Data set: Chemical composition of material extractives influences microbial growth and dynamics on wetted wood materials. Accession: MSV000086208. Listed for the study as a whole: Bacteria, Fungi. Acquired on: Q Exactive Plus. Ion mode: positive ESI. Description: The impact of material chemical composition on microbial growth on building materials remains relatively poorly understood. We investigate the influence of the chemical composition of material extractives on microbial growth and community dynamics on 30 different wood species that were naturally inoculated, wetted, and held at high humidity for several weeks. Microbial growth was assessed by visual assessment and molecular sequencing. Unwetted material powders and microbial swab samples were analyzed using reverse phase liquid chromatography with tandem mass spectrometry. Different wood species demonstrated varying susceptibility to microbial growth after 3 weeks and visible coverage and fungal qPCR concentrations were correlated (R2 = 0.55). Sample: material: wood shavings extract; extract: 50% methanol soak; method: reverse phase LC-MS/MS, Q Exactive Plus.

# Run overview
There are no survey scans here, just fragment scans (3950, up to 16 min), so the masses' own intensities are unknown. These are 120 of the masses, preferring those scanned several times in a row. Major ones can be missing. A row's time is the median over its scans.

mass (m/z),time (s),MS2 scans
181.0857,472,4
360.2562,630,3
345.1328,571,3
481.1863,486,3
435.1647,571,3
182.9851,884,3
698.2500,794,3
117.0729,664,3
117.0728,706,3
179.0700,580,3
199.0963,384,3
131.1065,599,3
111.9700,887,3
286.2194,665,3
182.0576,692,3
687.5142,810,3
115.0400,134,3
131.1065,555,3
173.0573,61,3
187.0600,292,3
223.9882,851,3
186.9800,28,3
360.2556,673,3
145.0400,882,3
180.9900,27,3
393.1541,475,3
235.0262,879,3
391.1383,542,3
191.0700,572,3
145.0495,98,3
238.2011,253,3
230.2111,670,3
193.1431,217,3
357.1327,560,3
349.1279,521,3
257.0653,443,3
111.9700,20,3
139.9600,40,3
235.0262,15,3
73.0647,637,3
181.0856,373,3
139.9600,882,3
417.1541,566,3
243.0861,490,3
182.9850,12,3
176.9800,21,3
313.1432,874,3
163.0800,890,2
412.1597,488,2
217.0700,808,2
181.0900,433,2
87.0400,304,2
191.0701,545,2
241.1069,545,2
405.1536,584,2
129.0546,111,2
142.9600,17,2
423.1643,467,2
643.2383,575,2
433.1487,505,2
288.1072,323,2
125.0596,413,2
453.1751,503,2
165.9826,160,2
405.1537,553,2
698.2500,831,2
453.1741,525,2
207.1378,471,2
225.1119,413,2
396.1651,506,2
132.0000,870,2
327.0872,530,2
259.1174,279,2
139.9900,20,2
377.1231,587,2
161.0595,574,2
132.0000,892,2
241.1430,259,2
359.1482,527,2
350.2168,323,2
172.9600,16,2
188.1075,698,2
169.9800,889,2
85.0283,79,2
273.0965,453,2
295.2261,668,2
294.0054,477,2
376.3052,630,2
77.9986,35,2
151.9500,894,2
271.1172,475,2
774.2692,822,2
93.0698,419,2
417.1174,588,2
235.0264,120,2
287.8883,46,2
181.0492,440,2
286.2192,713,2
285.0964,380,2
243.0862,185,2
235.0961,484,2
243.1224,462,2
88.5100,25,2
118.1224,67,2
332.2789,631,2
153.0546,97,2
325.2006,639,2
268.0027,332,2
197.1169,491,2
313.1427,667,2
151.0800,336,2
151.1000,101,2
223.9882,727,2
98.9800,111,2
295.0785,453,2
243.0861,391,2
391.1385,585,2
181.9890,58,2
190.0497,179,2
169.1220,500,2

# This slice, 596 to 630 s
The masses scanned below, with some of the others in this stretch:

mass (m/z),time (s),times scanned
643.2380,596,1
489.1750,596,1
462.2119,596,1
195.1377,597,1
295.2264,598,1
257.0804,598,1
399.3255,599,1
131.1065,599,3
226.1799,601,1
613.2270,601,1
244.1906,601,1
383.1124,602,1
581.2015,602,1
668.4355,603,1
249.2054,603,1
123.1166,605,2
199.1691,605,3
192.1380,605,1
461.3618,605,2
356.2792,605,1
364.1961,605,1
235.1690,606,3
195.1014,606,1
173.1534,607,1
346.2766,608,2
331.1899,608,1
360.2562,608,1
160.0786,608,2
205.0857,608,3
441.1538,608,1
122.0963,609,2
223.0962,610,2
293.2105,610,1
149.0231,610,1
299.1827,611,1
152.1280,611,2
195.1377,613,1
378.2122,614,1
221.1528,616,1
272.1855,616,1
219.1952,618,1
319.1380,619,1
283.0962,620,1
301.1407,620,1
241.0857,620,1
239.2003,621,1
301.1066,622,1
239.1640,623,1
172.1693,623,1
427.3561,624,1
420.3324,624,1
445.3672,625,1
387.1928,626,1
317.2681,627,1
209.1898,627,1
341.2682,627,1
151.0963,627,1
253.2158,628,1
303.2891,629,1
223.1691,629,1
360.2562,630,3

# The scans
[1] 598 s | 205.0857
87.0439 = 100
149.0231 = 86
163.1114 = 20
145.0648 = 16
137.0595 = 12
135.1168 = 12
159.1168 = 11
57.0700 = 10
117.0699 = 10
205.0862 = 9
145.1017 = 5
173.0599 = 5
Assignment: Likely Monobutyl phthalate, CCCCOC(=O)c1ccccc1C(=O)O (C12H14O4, [M+H-H2O]+).
Possible structures for C12H14O4 [M+H-H2O]+ (probability): Monobutyl phthalate, CCCCOC(=O)c1ccccc1C(=O)O (0.76); not listed (0.24)
Fragment ions: 57.0700 = C4H9+ from *CCCC; 87.0439 = C4H7O2+ loss of C8H6O; 117.0699 = C9H9+ loss of C3H4O3; 137.0595 = C8H9O2+ loss of C4H4O; 145.0648 = C10H9O+ loss of C2H4O2; 149.0231 = C8H5O3+ from *C(=O)c1ccccc1C(=O)O; 173.0599 = C11H9O2+ loss of CH4O; 205.0862 = precursor

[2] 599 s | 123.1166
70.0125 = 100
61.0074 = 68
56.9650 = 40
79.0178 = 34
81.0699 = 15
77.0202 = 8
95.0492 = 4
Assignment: Best ion formula, uncertain: C9H15+. This spectrum alone may not be enough to confirm it. Much of the strong signal is not assigned to this ion.

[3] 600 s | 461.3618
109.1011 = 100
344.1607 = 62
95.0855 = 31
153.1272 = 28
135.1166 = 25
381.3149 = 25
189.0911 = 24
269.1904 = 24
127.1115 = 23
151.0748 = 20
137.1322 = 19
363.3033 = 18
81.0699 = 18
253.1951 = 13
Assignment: Best ion formula, uncertain: C29H49O4+.
Possible structures for C29H48O4 [M+H]+ (probability): Lexacalcitol, C=C1C(=CC=C2CCCC3(C)C2CCC3C(C)OCCCC(O)(CC)CC)CC(O)CC1O (0.32); not listed (0.68)
Fragment ions: 81.0699 = C6H9+; 95.0855 = C7H11+; 109.1011 = C8H13+; 127.1115 = C8H15O+; 135.1166 = C10H15+; 137.1322 = C10H17+; 151.0748 = C9H11O2+; 153.1272 = C10H17O+; 189.0911 = C12H13O2+; 253.1951 = C19H25+; 363.3033 = C27H39+; 381.3149 = C27H41O+

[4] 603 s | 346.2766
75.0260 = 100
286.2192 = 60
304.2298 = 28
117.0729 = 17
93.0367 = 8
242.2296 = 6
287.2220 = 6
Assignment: Neutral losses: C3H6 to 304.2298. Tentative formulas, best first: C19H40NO2S+ 0.19. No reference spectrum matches.

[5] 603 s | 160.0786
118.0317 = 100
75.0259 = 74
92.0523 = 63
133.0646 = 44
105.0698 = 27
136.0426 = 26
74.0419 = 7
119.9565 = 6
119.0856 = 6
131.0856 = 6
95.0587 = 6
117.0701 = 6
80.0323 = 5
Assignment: Best ion formula, uncertain: C7H14NOS+.
Fragment ions: 75.0259 = C3H7S+ loss of C4H7NO; 92.0523 = C3H10NS+ loss of C4H4O; 118.0317 = C4H8NOS+ loss of C3H6

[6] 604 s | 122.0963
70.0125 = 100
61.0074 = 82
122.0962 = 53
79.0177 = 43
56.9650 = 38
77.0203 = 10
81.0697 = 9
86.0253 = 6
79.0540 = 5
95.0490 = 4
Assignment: Best ion formula, uncertain: C8H12N+. This spectrum alone may not be enough to confirm it. Much of the strong signal is not assigned to this ion.

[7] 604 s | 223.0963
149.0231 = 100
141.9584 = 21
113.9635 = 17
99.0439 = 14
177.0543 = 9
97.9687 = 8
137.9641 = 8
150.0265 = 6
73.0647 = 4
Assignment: Tentatively Diethyl phthalate, CCOC(=O)c1ccccc1C(=O)OCC (C12H14O4, [M+H]+).
Possible structures for C12H14O4 [M+H]+ (probability): Diethyl phthalate, CCOC(=O)c1ccccc1C(=O)OCC (0.57); not listed (0.43)
Fragment ions: 73.0647 = C4H9O+ loss of C8H6O3; 99.0439 = C5H7O2+ loss of C7H8O2; 149.0231 = C8H5O3+ loss of C4H10O; 177.0543 = C10H9O3+ loss of C2H6O

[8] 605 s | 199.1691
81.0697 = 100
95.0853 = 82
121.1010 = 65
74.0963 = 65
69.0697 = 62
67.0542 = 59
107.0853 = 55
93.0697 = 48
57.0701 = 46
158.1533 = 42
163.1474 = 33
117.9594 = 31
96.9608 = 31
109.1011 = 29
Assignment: Ion C12H23O2+, likely [M+H]+ of C12H22O2; structure open.
Fragment ions: 57.0701 = C4H9+ loss of C8H14O2; 67.0542 = C5H7+ loss of C7H16O2; 69.0697 = C5H9+ loss of C7H14O2; 81.0697 = C6H9+ loss of C6H14O2; 93.0697 = C7H9+; 95.0853 = C7H11+ loss of C5H12O2; 107.0853 = C8H11+; 109.1011 = C8H13+ loss of C4H10O2; 121.1010 = C9H13+; 163.1474 = C12H19+ loss of 2 H2O

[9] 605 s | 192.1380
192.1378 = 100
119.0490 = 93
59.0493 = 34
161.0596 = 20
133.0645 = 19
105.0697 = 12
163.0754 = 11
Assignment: The ion is C12H18NO+.
Fragment ions: 59.0493 = C3H7O+ loss of C9H11N; 105.0697 = C8H9+ loss of C4H9NO; 119.0490 = C8H7O+ loss of C4H11N; 133.0645 = C9H9O+ loss of C3H9N; 192.1378 = precursor

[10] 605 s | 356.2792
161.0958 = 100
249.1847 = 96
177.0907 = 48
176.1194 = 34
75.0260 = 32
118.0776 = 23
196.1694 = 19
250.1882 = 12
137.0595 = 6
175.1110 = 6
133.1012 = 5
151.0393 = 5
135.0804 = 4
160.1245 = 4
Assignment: Tentatively 1,4-bis(2-tert-butylperoxypropan-2-yl)benzene, CC(C)(C)OOC(C)(C)c1ccc(C(C)(C)OOC(C)(C)C)cc1 (C20H34O4, [M+NH4]+).
Possible structures for C20H34O4 [M+NH4]+ (probability): 1,4-bis(2-tert-butylperoxypropan-2-yl)benzene, CC(C)(C)OOC(C)(C)c1ccc(C(C)(C)OOC(C)(C)C)cc1 (0.56); not listed (0.44)
Fragment ions: 133.1012 = C10H13+; 135.0804 = C9H11O+; 137.0595 = C8H9O2+; 151.0393 = C8H7O3+; 161.0958 = C11H13O+; 175.1110 = C12H15O+; 177.0907 = C11H13O2+; 196.1694 = C12H22NO+ loss of C8H16O3

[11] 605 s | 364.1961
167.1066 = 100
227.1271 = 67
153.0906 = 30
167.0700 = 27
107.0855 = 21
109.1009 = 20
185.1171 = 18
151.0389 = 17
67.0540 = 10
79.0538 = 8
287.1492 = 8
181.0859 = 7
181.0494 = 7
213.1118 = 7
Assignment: Ion C16H30NO8+, likely [M+NH4]+ of C16H26O8; structure open.
Fragment ions: 67.0540 = C5H7+; 79.0538 = C6H7+; 107.0855 = C8H11+; 109.1009 = C8H13+; 151.0389 = C8H7O3+; 153.0906 = C9H13O2+; 167.0700 = C9H11O3+; 167.1066 = C10H15O2+ loss of C6H15NO6; 181.0494 = C9H9O4+; 181.0859 = C10H13O3+; 185.1171 = C10H17O3+ loss of C6H13NO5; 213.1118 = C11H17O4+ loss of C5H13NO4; 227.1271 = C12H19O4+ loss of C4H11NO4; 287.1492 = C14H23O6+ loss of C2H7NO2

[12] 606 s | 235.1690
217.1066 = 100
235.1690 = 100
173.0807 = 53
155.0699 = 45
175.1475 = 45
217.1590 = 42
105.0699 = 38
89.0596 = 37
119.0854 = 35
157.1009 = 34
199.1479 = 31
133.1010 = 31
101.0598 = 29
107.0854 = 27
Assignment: Ion C15H23O2+, likely [M+H]+ of C15H22O2; structure open.
Fragment ions: 101.0598 = C5H9O2+ loss of C10H14; 105.0699 = C8H9+ loss of C7H14O2; 107.0854 = C8H11+ loss of C7H12O2; 119.0854 = C9H11+ loss of C6H12O2; 133.1010 = C10H13+ loss of C5H10O2; 157.1009 = C12H13+; 175.1475 = C13H19+ loss of C2H4O2; 199.1479 = C15H19+ loss of 2 H2O; 217.1590 = C15H21O+ loss of H2O; 235.1690 = precursor

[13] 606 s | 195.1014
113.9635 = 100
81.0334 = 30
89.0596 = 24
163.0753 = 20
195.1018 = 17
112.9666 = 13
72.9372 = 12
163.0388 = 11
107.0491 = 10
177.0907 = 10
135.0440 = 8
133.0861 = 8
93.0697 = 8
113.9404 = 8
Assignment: Ion C11H15O3+, likely [M+H]+ of C11H14O3; structure open. Much of the strong signal is not assigned to this ion.

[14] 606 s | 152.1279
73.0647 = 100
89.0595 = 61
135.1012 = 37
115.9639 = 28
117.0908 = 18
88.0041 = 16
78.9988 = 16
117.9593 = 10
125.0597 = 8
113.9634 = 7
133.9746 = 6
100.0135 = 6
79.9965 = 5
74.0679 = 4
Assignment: Tentatively 2-(2-Ethoxyethoxy)ethanol, CCOCCOCCO (C6H14O3, [M+NH4]+). Likely class: Organooxygen compounds.
Possible structures for C6H14O3 [M+NH4]+ (probability): 2-(2-Ethoxyethoxy)ethanol, CCOCCOCCO (0.58); not listed (0.42)
Fragment ions: 73.0647 = C4H9O+; 89.0595 = C4H9O2+; 117.0908 = C6H13O2+ loss of H2O + NH3; 135.1012 = C6H15O3+ loss of NH3

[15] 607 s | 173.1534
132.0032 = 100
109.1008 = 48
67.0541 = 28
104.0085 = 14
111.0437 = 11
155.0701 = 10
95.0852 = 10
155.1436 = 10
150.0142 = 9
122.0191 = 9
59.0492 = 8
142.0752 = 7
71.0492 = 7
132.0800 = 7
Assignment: Ion C10H21O2+, likely [M+H]+ of C10H20O2; structure open.

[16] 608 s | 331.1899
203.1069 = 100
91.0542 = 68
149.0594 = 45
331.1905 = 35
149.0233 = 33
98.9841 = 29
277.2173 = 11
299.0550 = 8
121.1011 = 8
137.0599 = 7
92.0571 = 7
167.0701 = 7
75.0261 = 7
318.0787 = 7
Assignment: Tentatively 15-Hydroxy-7-oxodehydroabietic acid, CC(C)(O)c1ccc2c(c1)C(=O)CC1C(C)(C(=O)O)CCCC21C (C20H26O4, [M+H]+).
Possible structures for C20H26O4 [M+H]+ (probability): 15-Hydroxy-7-oxodehydroabietic acid, CC(C)(O)c1ccc2c(c1)C(=O)CC1C(C)(C(=O)O)CCCC21C (0.67); not listed (0.33)
Fragment ions: 91.0542 = C7H7+; 121.1011 = C9H13+; 137.0599 = C8H9O2+ loss of C12H18O2; 149.0233 = C8H5O3+ loss of C12H22O; 149.0594 = C9H9O2+ loss of C11H18O2; 167.0701 = C9H11O3+ loss of C11H16O; 203.1069 = C13H15O2+ loss of C7H12O2; 331.1905 = precursor

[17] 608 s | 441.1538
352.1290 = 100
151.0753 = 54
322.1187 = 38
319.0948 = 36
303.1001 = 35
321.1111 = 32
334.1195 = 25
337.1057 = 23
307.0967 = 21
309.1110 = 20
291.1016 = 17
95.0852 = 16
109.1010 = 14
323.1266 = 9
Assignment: Neutral losses: C5H8O4 to 309.1110. Tentative formulas, best first: C24H25O8+ 0.63. If right, neutral C24H24O8, [M+H]+. If C24H25O8+: assigned product ions: 337.1057 C20H17O5+, 323.1266 C20H19O4+, 321.1111 C20H17O4+, 319.0948 C20H15O4+, 309.1110 C19H17O4+, 307.0967 C19H15O4+, 303.1001 C20H15O3+, 291.1016 C19H15O3+, 151.0753 C9H11O2+, 109.1010 C8H13+, 95.0852 C7H11+. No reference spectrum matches.

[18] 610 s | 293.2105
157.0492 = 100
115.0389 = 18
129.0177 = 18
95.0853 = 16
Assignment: The ion is C18H29O3+. A better scan would help confirm this. Much of the strong signal is not assigned to this ion.

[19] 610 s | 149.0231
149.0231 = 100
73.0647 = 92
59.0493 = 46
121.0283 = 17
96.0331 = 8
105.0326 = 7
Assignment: Best ion formula, uncertain: C8H5O3+. A better scan would help confirm this. Much of the strong signal is not assigned to this ion.

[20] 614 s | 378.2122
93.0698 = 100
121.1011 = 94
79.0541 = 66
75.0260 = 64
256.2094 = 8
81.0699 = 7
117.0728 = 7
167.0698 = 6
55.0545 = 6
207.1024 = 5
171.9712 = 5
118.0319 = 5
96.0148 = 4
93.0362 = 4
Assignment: Fragments with one fitting formula: 121.1011 C9H13+, 93.0698 C7H9+, 81.0699 C6H9+, 79.0541 C6H7+, 55.0545 C4H7+. Tentative formulas, best first: C21H32NO3S+ 0.13. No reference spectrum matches.

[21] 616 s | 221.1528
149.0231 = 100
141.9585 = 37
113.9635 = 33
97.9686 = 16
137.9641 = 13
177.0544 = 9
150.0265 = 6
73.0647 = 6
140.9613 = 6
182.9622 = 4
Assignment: The ion is C12H22NaO2+. Another ion of the same compound would help confirm this. Much of the strong signal is not assigned to this ion.

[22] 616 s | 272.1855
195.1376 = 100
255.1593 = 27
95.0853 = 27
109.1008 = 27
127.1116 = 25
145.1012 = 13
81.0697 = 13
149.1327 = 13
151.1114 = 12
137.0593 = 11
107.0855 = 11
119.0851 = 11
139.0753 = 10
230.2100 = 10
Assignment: Ion C14H26NO4+, likely [M+NH4]+ of C14H22O4; structure open.
Fragment ions: 81.0697 = C6H9+ loss of C8H17NO4; 95.0853 = C7H11+ loss of C7H15NO4; 107.0855 = C8H11+ loss of C6H15NO4; 109.1008 = C8H13+ loss of C6H13NO4; 119.0851 = C9H11+; 127.1116 = C8H15O+ loss of C6H11NO3; 137.0593 = C8H9O2+; 139.0753 = C8H11O2+ loss of C6H15NO2; 145.1012 = C11H13+; 149.1327 = C11H17+ loss of C3H9NO4; 151.1114 = C10H15O+ loss of C4H11NO3; 195.1376 = C12H19O2+ loss of C2H7NO2; 255.1593 = C14H23O4+ loss of NH3

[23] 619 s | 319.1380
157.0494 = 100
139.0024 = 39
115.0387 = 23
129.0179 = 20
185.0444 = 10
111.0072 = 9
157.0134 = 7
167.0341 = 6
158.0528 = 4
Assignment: Level 2: Acetyltriethyl citrate | C14H22O8 | [M+H]+ | CCOC(=O)CC(CC(=O)OCC)(OC(C)=O)C(=O)OCC.
Fragment ions: 115.0387 = C5H7O3+; 129.0179 = C5H5O4+ loss of C9H18O4; 157.0134 = C6H5O5+ loss of C8H18O3; 157.0494 = C7H9O4+ loss of C7H14O4; 167.0341 = C8H7O4+; 185.0444 = C8H9O5+ loss of C6H14O3

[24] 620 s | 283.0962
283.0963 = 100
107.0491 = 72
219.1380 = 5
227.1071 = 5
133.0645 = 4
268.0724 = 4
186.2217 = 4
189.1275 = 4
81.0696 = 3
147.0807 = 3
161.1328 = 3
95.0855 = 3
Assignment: Ion C17H15O4+, likely [M+H]+ of C17H14O4; structure open.
Fragment ions: 81.0696 = C6H9+; 107.0491 = C7H7O+ loss of C10H8O3; 133.0645 = C9H9O+ loss of C8H6O3; 147.0807 = C10H11O+ loss of C7H4O3; 227.1071 = C15H15O2+ loss of C2O2; 283.0963 = precursor

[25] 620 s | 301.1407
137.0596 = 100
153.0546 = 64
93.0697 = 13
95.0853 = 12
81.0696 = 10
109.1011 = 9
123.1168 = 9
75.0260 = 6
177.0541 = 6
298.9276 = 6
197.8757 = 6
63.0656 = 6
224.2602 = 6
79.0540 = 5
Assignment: Fragments with one fitting formula: 123.1168 C9H15+, 109.1011 C8H13+, 95.0853 C7H11+, 93.0697 C7H9+, 81.0696 C6H9+, 79.0540 C6H7+. Tentative formulas, best first: C18H21O4+ 0.29; C13H21N2O6+ 0.10. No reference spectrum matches.

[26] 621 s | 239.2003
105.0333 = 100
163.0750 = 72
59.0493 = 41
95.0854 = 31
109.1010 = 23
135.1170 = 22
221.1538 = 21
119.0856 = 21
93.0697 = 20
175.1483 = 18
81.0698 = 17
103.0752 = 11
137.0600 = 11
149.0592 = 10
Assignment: Ion C15H27O2+, likely [M+H]+ of C15H26O2; structure open.

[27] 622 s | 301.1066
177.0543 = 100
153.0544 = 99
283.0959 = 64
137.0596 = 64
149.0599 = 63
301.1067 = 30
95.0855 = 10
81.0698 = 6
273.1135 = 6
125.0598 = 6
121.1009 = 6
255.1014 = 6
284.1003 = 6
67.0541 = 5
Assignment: Ion C17H17O5+, likely [M+H]+ of C17H16O5; structure open.
Possible structures for C17H16O5 [M+H]+ (probability): Variabilin, COc1ccc2c(c1)OCC1(O)c3ccc(OC)cc3OC21 (0.19); not listed (0.81)
Fragment ions: 67.0541 = C5H7+; 81.0698 = C6H9+; 95.0855 = C7H11+; 121.1009 = C9H13+ loss of C8H4O5; 125.0598 = C7H9O2+ loss of C10H8O3; 137.0596 = C8H9O2+ loss of C9H8O3; 149.0599 = C9H9O2+ loss of C8H8O3; 153.0544 = C8H9O3+ loss of C9H8O2; 177.0543 = C10H9O3+ loss of C7H8O2; 255.1014 = C16H15O3+ loss of CH2O2; 273.1135 = C16H17O4+ loss of CO; 283.0959 = C17H15O4+ loss of H2O; 301.1067 = precursor

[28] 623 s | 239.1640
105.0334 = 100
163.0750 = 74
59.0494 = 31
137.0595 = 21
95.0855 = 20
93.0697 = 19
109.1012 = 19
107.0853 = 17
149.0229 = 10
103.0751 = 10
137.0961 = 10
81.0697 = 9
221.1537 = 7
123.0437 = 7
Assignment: Ion C14H23O3+, likely [M+H]+ of C14H22O3; structure open.
Fragment ions: 59.0494 = C3H7O+ loss of C11H16O2; 81.0697 = C6H9+ loss of C8H14O3; 93.0697 = C7H9+ loss of C7H14O3; 95.0855 = C7H11+ loss of C7H12O3; 103.0751 = C5H11O2+ loss of C9H12O; 105.0334 = C7H5O+; 107.0853 = C8H11+ loss of C6H12O3; 109.1012 = C8H13+ loss of C6H10O3; 123.0437 = C7H7O2+ loss of C7H16O; 137.0595 = C8H9O2+ loss of C6H14O; 137.0961 = C9H13O+ loss of C5H10O2; 221.1537 = C14H21O2+ loss of H2O

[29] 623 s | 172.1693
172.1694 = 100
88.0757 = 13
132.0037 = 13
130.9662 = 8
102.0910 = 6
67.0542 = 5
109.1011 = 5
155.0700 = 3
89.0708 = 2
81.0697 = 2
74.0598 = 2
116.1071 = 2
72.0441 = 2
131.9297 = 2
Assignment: Ion C10H22NO+, likely [M+H]+ of C10H21NO; structure open.
Possible structures for C10H21NO [M+H]+ (probability): Decanamide, CCCCCCCCCC(N)=O (0.23); not listed (0.77)
Fragment ions: 67.0542 = C5H7+; 72.0441 = C3H6NO+ loss of C7H16; 74.0598 = C3H8NO+ loss of C7H14; 81.0697 = C6H9+; 88.0757 = C4H10NO+ loss of C6H12; 102.0910 = C5H12NO+ loss of C5H10; 109.1011 = C8H13+; 116.1071 = C6H14NO+ loss of C4H8; 172.1694 = precursor

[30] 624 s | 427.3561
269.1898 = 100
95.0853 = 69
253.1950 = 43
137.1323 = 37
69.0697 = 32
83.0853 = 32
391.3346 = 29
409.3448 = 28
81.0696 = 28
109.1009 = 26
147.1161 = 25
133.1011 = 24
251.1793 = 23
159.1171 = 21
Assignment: Ion C29H47O2+, likely [M+H]+ of C29H46O2; structure open.
Fragment ions: 69.0697 = C5H9+; 81.0696 = C6H9+; 83.0853 = C6H11+; 95.0853 = C7H11+; 109.1009 = C8H13+; 133.1011 = C10H13+; 137.1323 = C10H17+; 147.1161 = C11H15+; 159.1171 = C12H15+; 253.1950 = C19H25+ loss of C10H22O2; 269.1898 = C19H25O+ loss of C10H22O; 391.3346 = C29H43+ loss of 2 H2O; 409.3448 = C29H45O+ loss of H2O

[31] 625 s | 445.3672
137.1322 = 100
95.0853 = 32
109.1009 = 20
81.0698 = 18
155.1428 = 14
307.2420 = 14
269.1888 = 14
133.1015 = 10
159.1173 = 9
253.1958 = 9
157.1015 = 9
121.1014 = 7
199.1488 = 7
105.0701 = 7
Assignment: Ion C29H49O3+, likely [M+H]+ of C29H48O3; structure open.
Fragment ions: 81.0698 = C6H9+; 95.0853 = C7H11+; 105.0701 = C8H9+; 109.1009 = C8H13+; 121.1014 = C9H13+; 133.1015 = C10H13+; 137.1322 = C10H17+; 155.1428 = C10H19O+; 157.1015 = C12H13+; 159.1173 = C12H15+; 199.1488 = C15H19+

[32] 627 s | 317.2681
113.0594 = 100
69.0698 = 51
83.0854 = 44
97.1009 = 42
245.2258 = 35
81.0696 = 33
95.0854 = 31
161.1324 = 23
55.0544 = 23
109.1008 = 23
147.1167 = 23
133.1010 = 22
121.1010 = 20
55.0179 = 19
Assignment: Ion C18H37O4+, likely [M+H]+ of C18H36O4; structure open. Likely class: Fatty Acyls.
Fragment ions: 55.0179 = C3H3O+; 55.0544 = C4H7+; 69.0698 = C5H9+; 81.0696 = C6H9+; 83.0854 = C6H11+; 95.0854 = C7H11+; 97.1009 = C7H13+; 109.1008 = C8H13+; 113.0594 = C6H9O2+; 121.1010 = C9H13+; 133.1010 = C10H13+; 147.1167 = C11H15+; 161.1324 = C12H17+; 245.2258 = C18H29+

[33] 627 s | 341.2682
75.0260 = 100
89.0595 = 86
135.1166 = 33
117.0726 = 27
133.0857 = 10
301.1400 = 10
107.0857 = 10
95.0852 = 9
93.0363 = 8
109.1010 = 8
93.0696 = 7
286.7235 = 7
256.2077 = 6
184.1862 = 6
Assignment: Ion C20H37O4+, likely [M+H]+ of C20H36O4; structure open. Much of the strong signal is not assigned to this ion.

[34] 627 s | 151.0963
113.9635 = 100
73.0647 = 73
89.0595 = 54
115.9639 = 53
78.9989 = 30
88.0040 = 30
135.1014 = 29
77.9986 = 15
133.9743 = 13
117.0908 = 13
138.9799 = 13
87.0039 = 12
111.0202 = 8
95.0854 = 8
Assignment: Ion C6H15O4+, likely [M+H]+ of C6H14O4; structure open. Much of the strong signal is not assigned to this ion.

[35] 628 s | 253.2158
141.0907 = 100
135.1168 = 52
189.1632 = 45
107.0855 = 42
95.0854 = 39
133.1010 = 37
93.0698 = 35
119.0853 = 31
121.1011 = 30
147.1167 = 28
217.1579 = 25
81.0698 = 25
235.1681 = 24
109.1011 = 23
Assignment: The ion is C16H29O2+.
Fragment ions: 81.0698 = C6H9+ loss of C10H20O2; 93.0698 = C7H9+ loss of C9H20O2; 95.0854 = C7H11+ loss of C9H18O2; 107.0855 = C8H11+ loss of C8H18O2; 109.1011 = C8H13+ loss of C8H16O2; 119.0853 = C9H11+; 121.1011 = C9H13+ loss of C7H16O2; 133.1010 = C10H13+; 135.1168 = C10H15+ loss of C6H14O2; 141.0907 = C8H13O2+ loss of C8H16; 189.1632 = C14H21+

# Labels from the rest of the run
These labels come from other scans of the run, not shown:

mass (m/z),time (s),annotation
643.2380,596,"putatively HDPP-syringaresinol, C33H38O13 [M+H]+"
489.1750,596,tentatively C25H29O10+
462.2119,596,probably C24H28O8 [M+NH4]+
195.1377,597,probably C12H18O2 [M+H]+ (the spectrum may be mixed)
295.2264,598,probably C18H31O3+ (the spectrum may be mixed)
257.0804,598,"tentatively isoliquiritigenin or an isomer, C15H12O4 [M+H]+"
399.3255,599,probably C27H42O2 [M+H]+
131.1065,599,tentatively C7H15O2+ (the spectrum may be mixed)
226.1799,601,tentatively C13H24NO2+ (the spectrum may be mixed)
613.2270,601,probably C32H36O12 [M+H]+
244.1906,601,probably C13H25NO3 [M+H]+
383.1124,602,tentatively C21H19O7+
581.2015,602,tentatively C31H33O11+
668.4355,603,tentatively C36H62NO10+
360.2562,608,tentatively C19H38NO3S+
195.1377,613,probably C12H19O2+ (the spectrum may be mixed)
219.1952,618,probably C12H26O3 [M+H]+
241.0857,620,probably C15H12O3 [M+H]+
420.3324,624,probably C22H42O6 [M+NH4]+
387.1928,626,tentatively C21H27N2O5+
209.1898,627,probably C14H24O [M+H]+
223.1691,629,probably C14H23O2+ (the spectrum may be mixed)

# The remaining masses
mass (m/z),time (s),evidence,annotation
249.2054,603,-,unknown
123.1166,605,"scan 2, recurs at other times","tentatively C9H15+ (the spectrum may be mixed) (perhaps background, or a peak's tail)"
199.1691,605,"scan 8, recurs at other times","probably C12H22O2 [M+H]+ (perhaps background, or a peak's tail)"
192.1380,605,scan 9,C12H18NO+
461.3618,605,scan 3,tentatively C29H49O4+
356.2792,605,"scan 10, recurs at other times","tentatively 1,4-bis(2-tert-butylperoxypropan-2-yl)benzene, C20H34O4 [M+NH4]+, usually a lab contaminant (perhaps background, or a peak's tail)"
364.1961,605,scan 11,probably C16H26O8 [M+NH4]+
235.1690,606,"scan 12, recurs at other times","probably C15H22O2 [M+H]+ (perhaps background, or a peak's tail)"
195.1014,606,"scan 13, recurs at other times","probably C11H14O3 [M+H]+ (the spectrum may be mixed) (perhaps background, or a peak's tail)"
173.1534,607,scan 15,probably C10H20O2 [M+H]+
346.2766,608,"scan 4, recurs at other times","unknown (perhaps background, or a peak's tail)"
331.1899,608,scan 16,"tentatively 15-Hydroxy-7-oxodehydroabietic acid, C20H26O4 [M+H]+"
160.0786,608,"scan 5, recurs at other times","tentatively C7H14NOS+ (perhaps background, or a peak's tail)"
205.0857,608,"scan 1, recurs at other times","likely Monobutyl phthalate, C12H14O4 [M+H-H2O]+, usually a lab contaminant (perhaps background, or a peak's tail)"
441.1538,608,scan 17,unknown
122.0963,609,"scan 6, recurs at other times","tentatively C8H12N+ (the spectrum may be mixed) (perhaps background, or a peak's tail)"
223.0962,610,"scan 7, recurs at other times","tentatively Diethyl phthalate, C12H14O4 [M+H]+, usually a lab contaminant (perhaps background, or a peak's tail)"
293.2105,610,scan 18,probably C18H29O3+ (the spectrum may be mixed)
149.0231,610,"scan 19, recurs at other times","tentatively C8H5O3+ (the spectrum may be mixed) (perhaps background, or a peak's tail)"
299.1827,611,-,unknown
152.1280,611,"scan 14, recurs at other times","tentatively 2-(2-Ethoxyethoxy)ethanol, C6H14O3 [M+NH4]+, usually a lab contaminant (perhaps background, or a peak's tail)"
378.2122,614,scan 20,unknown
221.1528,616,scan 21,probably C12H22NaO2+ (the spectrum may be mixed)
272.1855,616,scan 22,probably C14H22O4 [M+NH4]+
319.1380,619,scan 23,"putatively Acetyltriethyl citrate, C14H22O8 [M+H]+, usually a lab contaminant"
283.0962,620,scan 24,probably C17H14O4 [M+H]+
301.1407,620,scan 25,unknown
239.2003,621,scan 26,probably C15H26O2 [M+H]+
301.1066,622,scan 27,probably C17H16O5 [M+H]+
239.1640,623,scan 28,probably C14H22O3 [M+H]+
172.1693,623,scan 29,probably C10H21NO [M+H]+
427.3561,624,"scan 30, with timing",probably [M+H-H2O]+ of the molecule that gives 445.3672 (C29H48O3)
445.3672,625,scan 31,probably C29H48O3 [M+H]+
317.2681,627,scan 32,probably C18H36O4 [M+H]+
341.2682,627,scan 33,probably C20H36O4 [M+H]+ (the spectrum may be mixed)
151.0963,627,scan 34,probably C6H14O4 [M+H]+ (the spectrum may be mixed)
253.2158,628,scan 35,C16H29O2+
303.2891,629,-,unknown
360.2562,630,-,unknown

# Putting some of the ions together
- At 625 s, 2 masses probably come from one molecule, C29H48O3: 445.3672 [M+H]+ and 427.3561 [M+H-H2O]+.